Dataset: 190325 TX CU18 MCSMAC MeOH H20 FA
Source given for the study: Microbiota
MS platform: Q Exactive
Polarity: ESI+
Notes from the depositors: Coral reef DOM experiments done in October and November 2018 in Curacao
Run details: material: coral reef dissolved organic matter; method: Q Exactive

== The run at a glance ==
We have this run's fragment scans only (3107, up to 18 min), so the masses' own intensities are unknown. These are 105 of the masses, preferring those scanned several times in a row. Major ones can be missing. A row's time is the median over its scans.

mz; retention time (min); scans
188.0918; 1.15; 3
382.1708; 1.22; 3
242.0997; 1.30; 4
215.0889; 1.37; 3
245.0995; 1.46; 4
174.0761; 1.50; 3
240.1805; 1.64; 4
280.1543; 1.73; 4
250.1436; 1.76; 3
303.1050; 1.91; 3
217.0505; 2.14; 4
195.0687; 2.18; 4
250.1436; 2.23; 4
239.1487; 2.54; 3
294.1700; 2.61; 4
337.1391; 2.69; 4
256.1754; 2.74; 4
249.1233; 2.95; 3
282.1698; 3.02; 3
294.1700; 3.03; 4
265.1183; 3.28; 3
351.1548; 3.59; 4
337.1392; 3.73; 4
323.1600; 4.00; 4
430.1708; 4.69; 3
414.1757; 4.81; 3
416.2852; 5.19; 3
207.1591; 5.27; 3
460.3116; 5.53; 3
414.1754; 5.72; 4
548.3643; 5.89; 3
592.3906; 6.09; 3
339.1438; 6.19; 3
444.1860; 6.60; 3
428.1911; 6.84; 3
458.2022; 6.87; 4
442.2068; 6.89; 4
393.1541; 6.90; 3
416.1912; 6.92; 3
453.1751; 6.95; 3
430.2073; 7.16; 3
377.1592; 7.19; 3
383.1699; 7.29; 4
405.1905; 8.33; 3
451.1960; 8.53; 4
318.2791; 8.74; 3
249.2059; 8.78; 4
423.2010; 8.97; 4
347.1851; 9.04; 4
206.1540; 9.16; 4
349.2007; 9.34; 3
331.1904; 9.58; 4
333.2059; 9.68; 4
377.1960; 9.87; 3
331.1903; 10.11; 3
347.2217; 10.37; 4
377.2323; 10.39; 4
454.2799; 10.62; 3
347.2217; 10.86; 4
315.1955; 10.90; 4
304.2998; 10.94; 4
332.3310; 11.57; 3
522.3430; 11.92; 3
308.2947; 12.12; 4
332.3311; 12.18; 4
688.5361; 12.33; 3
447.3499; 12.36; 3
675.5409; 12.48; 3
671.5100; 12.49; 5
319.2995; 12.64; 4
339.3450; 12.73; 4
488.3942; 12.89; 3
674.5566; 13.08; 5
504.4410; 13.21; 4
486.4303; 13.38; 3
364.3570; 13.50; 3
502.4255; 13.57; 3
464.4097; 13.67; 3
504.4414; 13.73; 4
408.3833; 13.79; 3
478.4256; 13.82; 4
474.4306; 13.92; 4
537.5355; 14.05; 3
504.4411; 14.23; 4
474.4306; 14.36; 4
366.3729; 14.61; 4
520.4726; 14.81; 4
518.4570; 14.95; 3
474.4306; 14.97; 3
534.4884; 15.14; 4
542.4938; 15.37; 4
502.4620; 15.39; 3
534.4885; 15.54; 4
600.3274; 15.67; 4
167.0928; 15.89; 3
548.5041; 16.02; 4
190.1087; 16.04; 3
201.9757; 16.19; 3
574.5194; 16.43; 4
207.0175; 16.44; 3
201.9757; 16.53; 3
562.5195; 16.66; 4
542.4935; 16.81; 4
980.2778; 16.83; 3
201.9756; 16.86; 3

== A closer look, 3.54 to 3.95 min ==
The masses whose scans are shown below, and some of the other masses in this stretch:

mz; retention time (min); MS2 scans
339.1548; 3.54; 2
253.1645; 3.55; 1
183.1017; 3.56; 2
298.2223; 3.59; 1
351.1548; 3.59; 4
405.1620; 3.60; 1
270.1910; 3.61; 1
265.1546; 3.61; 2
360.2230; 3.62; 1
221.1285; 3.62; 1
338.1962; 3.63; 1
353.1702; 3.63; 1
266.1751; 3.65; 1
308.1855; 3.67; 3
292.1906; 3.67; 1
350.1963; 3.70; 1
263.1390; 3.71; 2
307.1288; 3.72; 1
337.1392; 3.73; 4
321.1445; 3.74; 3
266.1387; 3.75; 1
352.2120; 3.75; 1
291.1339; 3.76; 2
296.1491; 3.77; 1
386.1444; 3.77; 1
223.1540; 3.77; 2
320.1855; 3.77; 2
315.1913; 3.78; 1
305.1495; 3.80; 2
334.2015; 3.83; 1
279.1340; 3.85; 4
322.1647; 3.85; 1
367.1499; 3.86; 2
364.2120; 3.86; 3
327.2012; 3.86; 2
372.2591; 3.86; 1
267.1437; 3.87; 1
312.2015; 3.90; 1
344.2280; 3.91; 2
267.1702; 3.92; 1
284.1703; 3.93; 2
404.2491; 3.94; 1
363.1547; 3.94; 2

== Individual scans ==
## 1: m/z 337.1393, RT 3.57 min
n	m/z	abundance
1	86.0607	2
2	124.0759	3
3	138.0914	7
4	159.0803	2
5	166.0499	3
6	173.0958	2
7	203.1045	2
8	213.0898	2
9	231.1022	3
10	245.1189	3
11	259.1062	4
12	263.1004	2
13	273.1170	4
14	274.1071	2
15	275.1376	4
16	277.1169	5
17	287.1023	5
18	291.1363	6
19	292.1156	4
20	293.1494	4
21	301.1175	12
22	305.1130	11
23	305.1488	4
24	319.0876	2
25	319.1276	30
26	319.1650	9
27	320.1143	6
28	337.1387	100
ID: The ion is C16H21N2O6+.

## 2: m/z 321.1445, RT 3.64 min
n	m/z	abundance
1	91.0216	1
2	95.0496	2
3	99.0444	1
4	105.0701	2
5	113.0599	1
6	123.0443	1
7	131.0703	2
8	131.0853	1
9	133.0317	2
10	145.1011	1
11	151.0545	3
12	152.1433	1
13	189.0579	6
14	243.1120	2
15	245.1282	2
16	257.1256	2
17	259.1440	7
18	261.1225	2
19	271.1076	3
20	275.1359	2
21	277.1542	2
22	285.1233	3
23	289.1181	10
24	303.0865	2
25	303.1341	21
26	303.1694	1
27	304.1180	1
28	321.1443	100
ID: Ion formula probably C16H21N2O5+. A better scan would help confirm this. Estimated probability 0.89.
Peak assignments:
95.0496: C6H7O+
99.0444: C5H7O2+
105.0701: C8H9+
113.0599: C6H9O2+
123.0443: C7H7O2+
131.0703: C6H11O3+
131.0853: C10H11+
145.1011: C11H13+
151.0545: C12H7+
152.1433: C10H18N+
245.1282: C14H17N2O2+ (C2H4O3 lost)
259.1440: C15H19N2O2+ (CH2O3 lost)
271.1076: C15H15N2O3+
285.1233: C16H17N2O3+ (2 H2O lost)
289.1181: C15H17N2O4+ (CH4O lost)
303.1341: C16H19N2O4+ (H2O lost)
304.1180: C16H18NO5+ (NH3 lost)
321.1443: precursor

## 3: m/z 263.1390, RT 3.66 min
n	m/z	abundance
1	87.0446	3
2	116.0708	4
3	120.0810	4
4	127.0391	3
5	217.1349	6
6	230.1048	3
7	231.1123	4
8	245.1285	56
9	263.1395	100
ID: Ion C14H19N2O3+, likely [M+H]+ of C14H18N2O3; structure open. Estimated probability 0.70.
Peak assignments:
87.0446: C4H7O2+
116.0708: C5H10NO2+
120.0810: C8H10N+
127.0391: C6H7O3+
217.1349: C13H17N2O+ (CH2O2 lost)
245.1285: C14H17N2O2+ (H2O lost)
263.1395: precursor

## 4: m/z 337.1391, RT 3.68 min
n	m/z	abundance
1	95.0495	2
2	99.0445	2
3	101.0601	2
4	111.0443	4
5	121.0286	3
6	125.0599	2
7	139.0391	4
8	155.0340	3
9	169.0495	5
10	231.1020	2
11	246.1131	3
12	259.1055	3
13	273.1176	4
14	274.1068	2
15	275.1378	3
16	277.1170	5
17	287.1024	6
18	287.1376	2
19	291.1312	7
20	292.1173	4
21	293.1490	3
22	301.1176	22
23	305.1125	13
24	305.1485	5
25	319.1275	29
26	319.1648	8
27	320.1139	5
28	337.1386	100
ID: The ion is C16H21N2O6+.

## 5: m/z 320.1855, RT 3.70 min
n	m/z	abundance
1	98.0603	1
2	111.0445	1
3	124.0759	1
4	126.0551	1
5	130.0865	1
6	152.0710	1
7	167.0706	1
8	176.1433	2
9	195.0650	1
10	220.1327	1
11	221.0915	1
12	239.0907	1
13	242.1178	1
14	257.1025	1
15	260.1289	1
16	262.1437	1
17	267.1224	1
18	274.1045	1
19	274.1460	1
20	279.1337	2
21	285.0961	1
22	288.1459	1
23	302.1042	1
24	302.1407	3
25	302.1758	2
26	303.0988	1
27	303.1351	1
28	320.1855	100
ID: Ion formula probably C18H26NO4+.

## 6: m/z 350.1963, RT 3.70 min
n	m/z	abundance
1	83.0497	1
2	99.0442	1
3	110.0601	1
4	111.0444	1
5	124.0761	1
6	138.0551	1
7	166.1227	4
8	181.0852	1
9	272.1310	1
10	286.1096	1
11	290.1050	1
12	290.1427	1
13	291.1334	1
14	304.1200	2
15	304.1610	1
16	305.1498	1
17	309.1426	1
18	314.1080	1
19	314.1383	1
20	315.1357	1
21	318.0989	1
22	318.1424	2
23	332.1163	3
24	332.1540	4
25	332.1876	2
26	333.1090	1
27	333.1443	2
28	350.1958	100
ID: Ion formula probably C19H28NO5+.

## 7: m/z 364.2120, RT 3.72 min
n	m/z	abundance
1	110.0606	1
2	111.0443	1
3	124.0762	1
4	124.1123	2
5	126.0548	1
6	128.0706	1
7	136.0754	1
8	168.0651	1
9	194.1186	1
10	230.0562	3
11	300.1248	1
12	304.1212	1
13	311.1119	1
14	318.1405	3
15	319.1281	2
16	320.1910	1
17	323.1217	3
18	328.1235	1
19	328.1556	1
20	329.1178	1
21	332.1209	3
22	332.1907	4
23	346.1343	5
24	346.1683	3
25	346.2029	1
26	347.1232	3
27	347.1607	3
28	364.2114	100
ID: Ion formula probably C20H30NO5+.

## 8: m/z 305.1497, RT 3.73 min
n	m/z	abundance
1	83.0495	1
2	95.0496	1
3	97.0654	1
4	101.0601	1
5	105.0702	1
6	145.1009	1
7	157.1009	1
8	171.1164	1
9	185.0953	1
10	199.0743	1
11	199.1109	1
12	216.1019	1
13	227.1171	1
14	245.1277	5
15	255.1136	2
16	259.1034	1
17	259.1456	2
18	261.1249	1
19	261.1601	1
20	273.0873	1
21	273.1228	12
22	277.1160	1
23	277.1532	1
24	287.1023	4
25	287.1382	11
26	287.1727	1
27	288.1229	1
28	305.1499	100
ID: Ion formula probably C16H21N2O4+. Possibly formed in the source.

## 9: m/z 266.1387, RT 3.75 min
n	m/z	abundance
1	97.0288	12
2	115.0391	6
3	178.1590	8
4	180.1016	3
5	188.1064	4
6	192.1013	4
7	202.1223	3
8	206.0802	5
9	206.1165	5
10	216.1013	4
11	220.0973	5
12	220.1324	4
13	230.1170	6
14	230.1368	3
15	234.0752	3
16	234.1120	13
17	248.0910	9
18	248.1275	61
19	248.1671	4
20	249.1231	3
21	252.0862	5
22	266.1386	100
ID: The ion is C14H20NO4+.

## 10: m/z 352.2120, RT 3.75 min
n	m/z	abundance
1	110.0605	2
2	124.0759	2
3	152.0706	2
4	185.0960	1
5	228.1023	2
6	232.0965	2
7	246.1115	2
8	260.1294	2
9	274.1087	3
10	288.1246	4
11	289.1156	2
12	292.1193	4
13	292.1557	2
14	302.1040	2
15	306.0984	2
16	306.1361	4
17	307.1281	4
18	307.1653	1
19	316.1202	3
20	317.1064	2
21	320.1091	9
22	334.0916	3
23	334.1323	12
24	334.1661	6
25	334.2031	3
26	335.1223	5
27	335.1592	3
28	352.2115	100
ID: Ion formula probably C19H30NO5+. Another ion of the same compound would help confirm this.

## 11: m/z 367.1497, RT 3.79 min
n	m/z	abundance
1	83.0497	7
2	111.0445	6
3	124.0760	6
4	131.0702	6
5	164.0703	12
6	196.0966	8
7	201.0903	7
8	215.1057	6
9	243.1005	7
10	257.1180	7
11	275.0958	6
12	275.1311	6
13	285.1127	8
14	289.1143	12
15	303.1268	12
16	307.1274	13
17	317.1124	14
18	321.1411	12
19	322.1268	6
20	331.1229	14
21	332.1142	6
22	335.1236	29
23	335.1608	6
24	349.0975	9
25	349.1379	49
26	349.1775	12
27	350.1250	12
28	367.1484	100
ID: Losses from the precursor: NH3 to 350.1250, CH4O to 335.1236, H2O + NH3 to 332.1142, C8H13NO5 to 164.0703. Low-mass fragments fit 131.0702 C6H11O3+, 124.0760 C7H10NO+, 111.0445 C6H7O2+, 83.0497 C5H7O+. Formula: undetermined. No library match.

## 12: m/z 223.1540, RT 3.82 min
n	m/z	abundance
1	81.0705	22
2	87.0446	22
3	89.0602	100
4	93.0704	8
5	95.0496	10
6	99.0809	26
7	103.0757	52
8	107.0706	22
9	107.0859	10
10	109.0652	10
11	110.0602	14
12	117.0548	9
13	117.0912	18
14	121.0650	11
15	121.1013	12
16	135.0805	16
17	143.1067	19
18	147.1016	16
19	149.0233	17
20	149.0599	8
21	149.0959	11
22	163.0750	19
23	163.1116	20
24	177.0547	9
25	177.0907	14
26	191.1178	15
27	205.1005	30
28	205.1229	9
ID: Low-mass fragments fit 147.1016 C7H15O3+, 117.0912 C6H13O2+, 110.0602 C6H8NO+, 107.0706 C4H11O3+, 103.0757 C5H11O2+, 93.0704 C7H9+, 89.0602 C4H9O2+, 81.0705 C6H9+. Formula: undetermined. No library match.

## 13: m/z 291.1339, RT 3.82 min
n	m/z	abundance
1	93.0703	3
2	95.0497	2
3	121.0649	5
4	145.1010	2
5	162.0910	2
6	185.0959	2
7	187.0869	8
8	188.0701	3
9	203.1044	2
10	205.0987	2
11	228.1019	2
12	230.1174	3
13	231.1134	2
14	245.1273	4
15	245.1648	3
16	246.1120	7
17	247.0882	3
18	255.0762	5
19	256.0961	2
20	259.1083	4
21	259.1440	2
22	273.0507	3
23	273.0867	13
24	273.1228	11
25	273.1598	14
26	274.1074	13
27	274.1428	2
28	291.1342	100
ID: The ion is C15H19N2O4+.

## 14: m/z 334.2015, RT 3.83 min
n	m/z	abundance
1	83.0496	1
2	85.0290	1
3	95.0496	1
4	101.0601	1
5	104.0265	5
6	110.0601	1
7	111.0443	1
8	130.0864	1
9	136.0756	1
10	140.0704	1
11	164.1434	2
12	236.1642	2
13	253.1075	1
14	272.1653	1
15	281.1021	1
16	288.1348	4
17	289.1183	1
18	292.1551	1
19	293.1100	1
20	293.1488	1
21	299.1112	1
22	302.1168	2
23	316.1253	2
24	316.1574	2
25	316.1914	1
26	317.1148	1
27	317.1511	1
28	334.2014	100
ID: Ion formula probably C19H28NO4+. Estimated probability 0.81.
Peak assignments:
83.0496: C5H7O+
85.0290: C4H5O2+
95.0496: C6H7O+
101.0601: C5H9O2+
104.0265: C7H4O+•
110.0601: C6H8NO+
111.0443: C6H7O2+
130.0864: C6H12NO2+
136.0756: C8H10NO+
140.0704: C7H10NO2+
164.1434: C11H18N+
236.1642: C14H22NO2+ (C5H6O2 lost)
272.1653: C17H22NO2+ (C2H6O2 lost)
292.1551: C16H22NO4+ (C3H6 lost)
316.1914: C19H26NO3+ (H2O lost)
334.2014: precursor

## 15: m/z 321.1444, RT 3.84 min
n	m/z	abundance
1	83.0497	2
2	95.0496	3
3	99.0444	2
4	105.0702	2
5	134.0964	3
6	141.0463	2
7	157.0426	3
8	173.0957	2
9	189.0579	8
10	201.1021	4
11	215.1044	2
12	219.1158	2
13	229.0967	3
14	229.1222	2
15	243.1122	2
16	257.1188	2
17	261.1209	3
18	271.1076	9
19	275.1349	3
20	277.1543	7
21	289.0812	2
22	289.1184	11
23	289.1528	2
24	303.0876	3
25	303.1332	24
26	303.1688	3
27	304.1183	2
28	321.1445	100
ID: Ion formula probably C16H21N2O5+. Estimated probability 0.80.
Peak assignments:
83.0497: C5H7O+
95.0496: C6H7O+
99.0444: C5H7O2+
105.0702: C8H9+
134.0964: C9H12N+
173.0957: C12H13O+
201.1021: C12H13N2O+
229.1222: C15H17O2+ (CH4N2O3 lost)
271.1076: C15H15N2O3+
277.1543: C15H21N2O3+ (CO2 lost)
289.1184: C15H17N2O4+ (CH4O lost)
304.1183: C16H18NO5+ (NH3 lost)
321.1445: precursor

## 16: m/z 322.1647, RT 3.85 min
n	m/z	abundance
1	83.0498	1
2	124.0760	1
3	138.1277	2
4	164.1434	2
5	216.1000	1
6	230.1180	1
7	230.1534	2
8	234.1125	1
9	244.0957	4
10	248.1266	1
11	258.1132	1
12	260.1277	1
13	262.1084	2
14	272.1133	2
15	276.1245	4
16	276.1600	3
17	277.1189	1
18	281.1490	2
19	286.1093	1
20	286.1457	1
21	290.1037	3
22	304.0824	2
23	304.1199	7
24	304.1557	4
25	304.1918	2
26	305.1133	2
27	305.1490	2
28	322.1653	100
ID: Ion C17H24NO5+, likely [M+H]+ of C17H23NO5; structure open.

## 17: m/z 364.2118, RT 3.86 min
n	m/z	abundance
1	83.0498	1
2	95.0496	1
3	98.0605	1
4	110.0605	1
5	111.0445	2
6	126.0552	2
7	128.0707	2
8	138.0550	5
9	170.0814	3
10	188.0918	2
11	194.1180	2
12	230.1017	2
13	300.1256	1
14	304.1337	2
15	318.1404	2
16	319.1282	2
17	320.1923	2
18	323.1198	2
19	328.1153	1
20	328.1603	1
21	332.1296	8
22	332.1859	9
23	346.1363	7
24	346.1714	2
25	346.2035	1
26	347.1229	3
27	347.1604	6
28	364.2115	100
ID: Ion C20H30NO5+, likely [M+H]+ of C20H29NO5; structure open.

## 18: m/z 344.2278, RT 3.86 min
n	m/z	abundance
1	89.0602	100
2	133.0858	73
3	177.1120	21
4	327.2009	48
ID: heptaethylene glycol, OCCOCCOCCOCCOCCOCCOCCO; C14H30O8, [M+NH4]+. No standard was run. Estimated probability 0.96. Likely class: Organooxygen compounds.
Peak assignments:
89.0602: C4H9O2+ (*CCOCCO)
133.0858: C6H13O3+ (*CCOCCOCCO)
177.1120: C8H17O4+ (*CCOCCOCCOCCO)
Chance of each structure for C14H30O8 [M+NH4]+:
heptaethylene glycol, OCCOCCOCCOCCOCCOCCOCCO 96%
none of these 4%

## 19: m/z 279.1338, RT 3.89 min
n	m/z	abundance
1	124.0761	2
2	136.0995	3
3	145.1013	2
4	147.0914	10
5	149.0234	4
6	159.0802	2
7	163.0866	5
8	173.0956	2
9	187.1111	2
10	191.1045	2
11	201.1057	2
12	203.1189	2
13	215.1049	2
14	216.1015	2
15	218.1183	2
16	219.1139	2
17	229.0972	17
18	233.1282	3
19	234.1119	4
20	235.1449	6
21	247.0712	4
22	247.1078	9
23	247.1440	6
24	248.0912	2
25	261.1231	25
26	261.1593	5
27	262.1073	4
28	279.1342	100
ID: Ion C14H19N2O4+, likely [M+H]+ of C14H18N2O4; structure open. Estimated probability 0.76.
Peak assignments:
124.0761: C7H10NO+
136.0995: C8H12N2+•
145.1013: C11H13+
147.0914: C9H11N2+
149.0234: C8H5O3+
159.0802: C11H11O+
163.0866: C9H11N2O+
173.0956: C12H13O+
203.1189: C12H15N2O+ (C2H4O3 lost)
216.1015: C13H14NO2+ (CH5NO2 lost)
218.1183: C13H16NO2+ (CH3NO2 lost)
219.1139: C12H15N2O2+ (C2H4O2 lost)
229.0972: C13H13N2O2+
233.1282: C13H17N2O2+ (CH2O2 lost)
235.1449: C13H19N2O2+ (CO2 lost)
247.1078: C13H15N2O3+ (CH4O lost)
261.1231: C14H17N2O3+ (H2O lost)
262.1073: C14H16NO4+ (NH3 lost)
279.1342: precursor

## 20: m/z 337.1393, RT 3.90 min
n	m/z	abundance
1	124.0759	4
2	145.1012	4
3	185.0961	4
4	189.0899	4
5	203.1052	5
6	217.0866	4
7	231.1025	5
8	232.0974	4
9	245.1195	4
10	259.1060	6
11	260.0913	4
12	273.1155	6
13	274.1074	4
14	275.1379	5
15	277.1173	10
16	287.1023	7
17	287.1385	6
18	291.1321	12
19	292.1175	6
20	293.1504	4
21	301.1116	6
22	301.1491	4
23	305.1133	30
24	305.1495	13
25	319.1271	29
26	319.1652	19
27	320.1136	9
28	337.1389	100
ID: The ion is C16H21N2O6+.

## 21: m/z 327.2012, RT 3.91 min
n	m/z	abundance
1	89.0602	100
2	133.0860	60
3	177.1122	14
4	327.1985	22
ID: Elutes with scan 18, and the two masses fit one molecule, C14H30O8, as [M+NH4]+ there and [M+H]+ here. Tentatively heptaethylene glycol, OCCOCCOCCOCCOCCOCCOCCO or a related isomer (C14H30O8, [M+H]+). Estimated probability 0.70.
Peak assignments:
89.0602: C4H9O2+
133.0860: C6H13O3+
177.1122: C8H17O4+
327.1985: precursor
Chance of each structure for C14H30O8 [M+H]+:
heptaethylene glycol, OCCOCCOCCOCCOCCOCCOCCO 14%
none of these 86%

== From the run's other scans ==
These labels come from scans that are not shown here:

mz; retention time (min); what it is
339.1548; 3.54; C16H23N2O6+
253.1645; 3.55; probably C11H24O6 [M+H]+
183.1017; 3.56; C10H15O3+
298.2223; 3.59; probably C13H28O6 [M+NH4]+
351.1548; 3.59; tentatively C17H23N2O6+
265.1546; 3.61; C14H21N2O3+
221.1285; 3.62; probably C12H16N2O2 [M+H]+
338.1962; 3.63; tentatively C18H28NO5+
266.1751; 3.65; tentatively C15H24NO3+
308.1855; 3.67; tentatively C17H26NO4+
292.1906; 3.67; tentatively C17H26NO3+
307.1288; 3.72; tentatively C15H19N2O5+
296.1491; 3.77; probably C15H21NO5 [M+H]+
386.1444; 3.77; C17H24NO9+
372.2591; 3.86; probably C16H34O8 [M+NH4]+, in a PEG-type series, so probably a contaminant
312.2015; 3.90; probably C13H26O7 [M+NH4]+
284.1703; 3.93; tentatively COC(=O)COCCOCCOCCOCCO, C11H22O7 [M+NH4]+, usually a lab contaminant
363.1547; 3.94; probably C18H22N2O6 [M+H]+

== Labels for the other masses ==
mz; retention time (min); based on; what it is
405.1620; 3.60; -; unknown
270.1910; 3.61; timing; probably [M+NH4]+ of the molecule that gives 253.1645 (C11H24O6)
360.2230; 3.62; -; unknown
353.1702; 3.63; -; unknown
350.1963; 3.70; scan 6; tentatively C19H28NO5+
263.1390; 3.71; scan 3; probably C14H18N2O3 [M+H]+
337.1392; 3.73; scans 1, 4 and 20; probably C16H21N2O6+
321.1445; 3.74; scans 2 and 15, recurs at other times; tentatively C16H21N2O5+ (perhaps background, or a peak's tail)
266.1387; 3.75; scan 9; probably C14H20NO4+
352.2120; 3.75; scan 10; tentatively C19H30NO5+
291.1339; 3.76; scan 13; probably C15H19N2O4+
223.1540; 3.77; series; likely an ethoxylated polymer, in a series with steps of C2H4O
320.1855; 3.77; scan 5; tentatively C18H26NO4+
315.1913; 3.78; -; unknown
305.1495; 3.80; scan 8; tentatively C16H21N2O4+
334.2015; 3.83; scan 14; tentatively C19H28NO4+
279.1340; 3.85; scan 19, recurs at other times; probably C14H18N2O4 [M+H]+ (perhaps background, or a peak's tail)
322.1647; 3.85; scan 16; probably C17H23NO5 [M+H]+
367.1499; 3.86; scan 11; unknown
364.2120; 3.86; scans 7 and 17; probably C20H29NO5 [M+H]+
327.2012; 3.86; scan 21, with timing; probably [M+H]+ of the molecule that gives 344.2280 (heptaethylene glycol), usually a lab contaminant
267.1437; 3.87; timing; probably [M+H]+ of the molecule that gives 284.1703 (tentatively COC(=O)COCCOCCOCCOCCO), usually a lab contaminant
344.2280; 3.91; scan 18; heptaethylene glycol, C14H30O8 [M+NH4]+, usually a lab contaminant
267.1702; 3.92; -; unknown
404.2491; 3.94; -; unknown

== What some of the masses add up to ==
- At 3.55 min, 2 masses probably come from one molecule, C11H24O6: 253.1645 [M+H]+ and 270.1910 [M+NH4]+.
- At 3.91 min, 2 masses probably come from one molecule, heptaethylene glycol (C14H30O8), usually a lab contaminant: 344.2280 [M+NH4]+ and 327.2012 [M+H]+.
- At 3.93 min, 2 masses probably come from one molecule, tentatively COC(=O)COCCOCCOCCOCCO (C11H22O7), usually a lab contaminant: 284.1703 [M+NH4]+ and 267.1437 [M+H]+.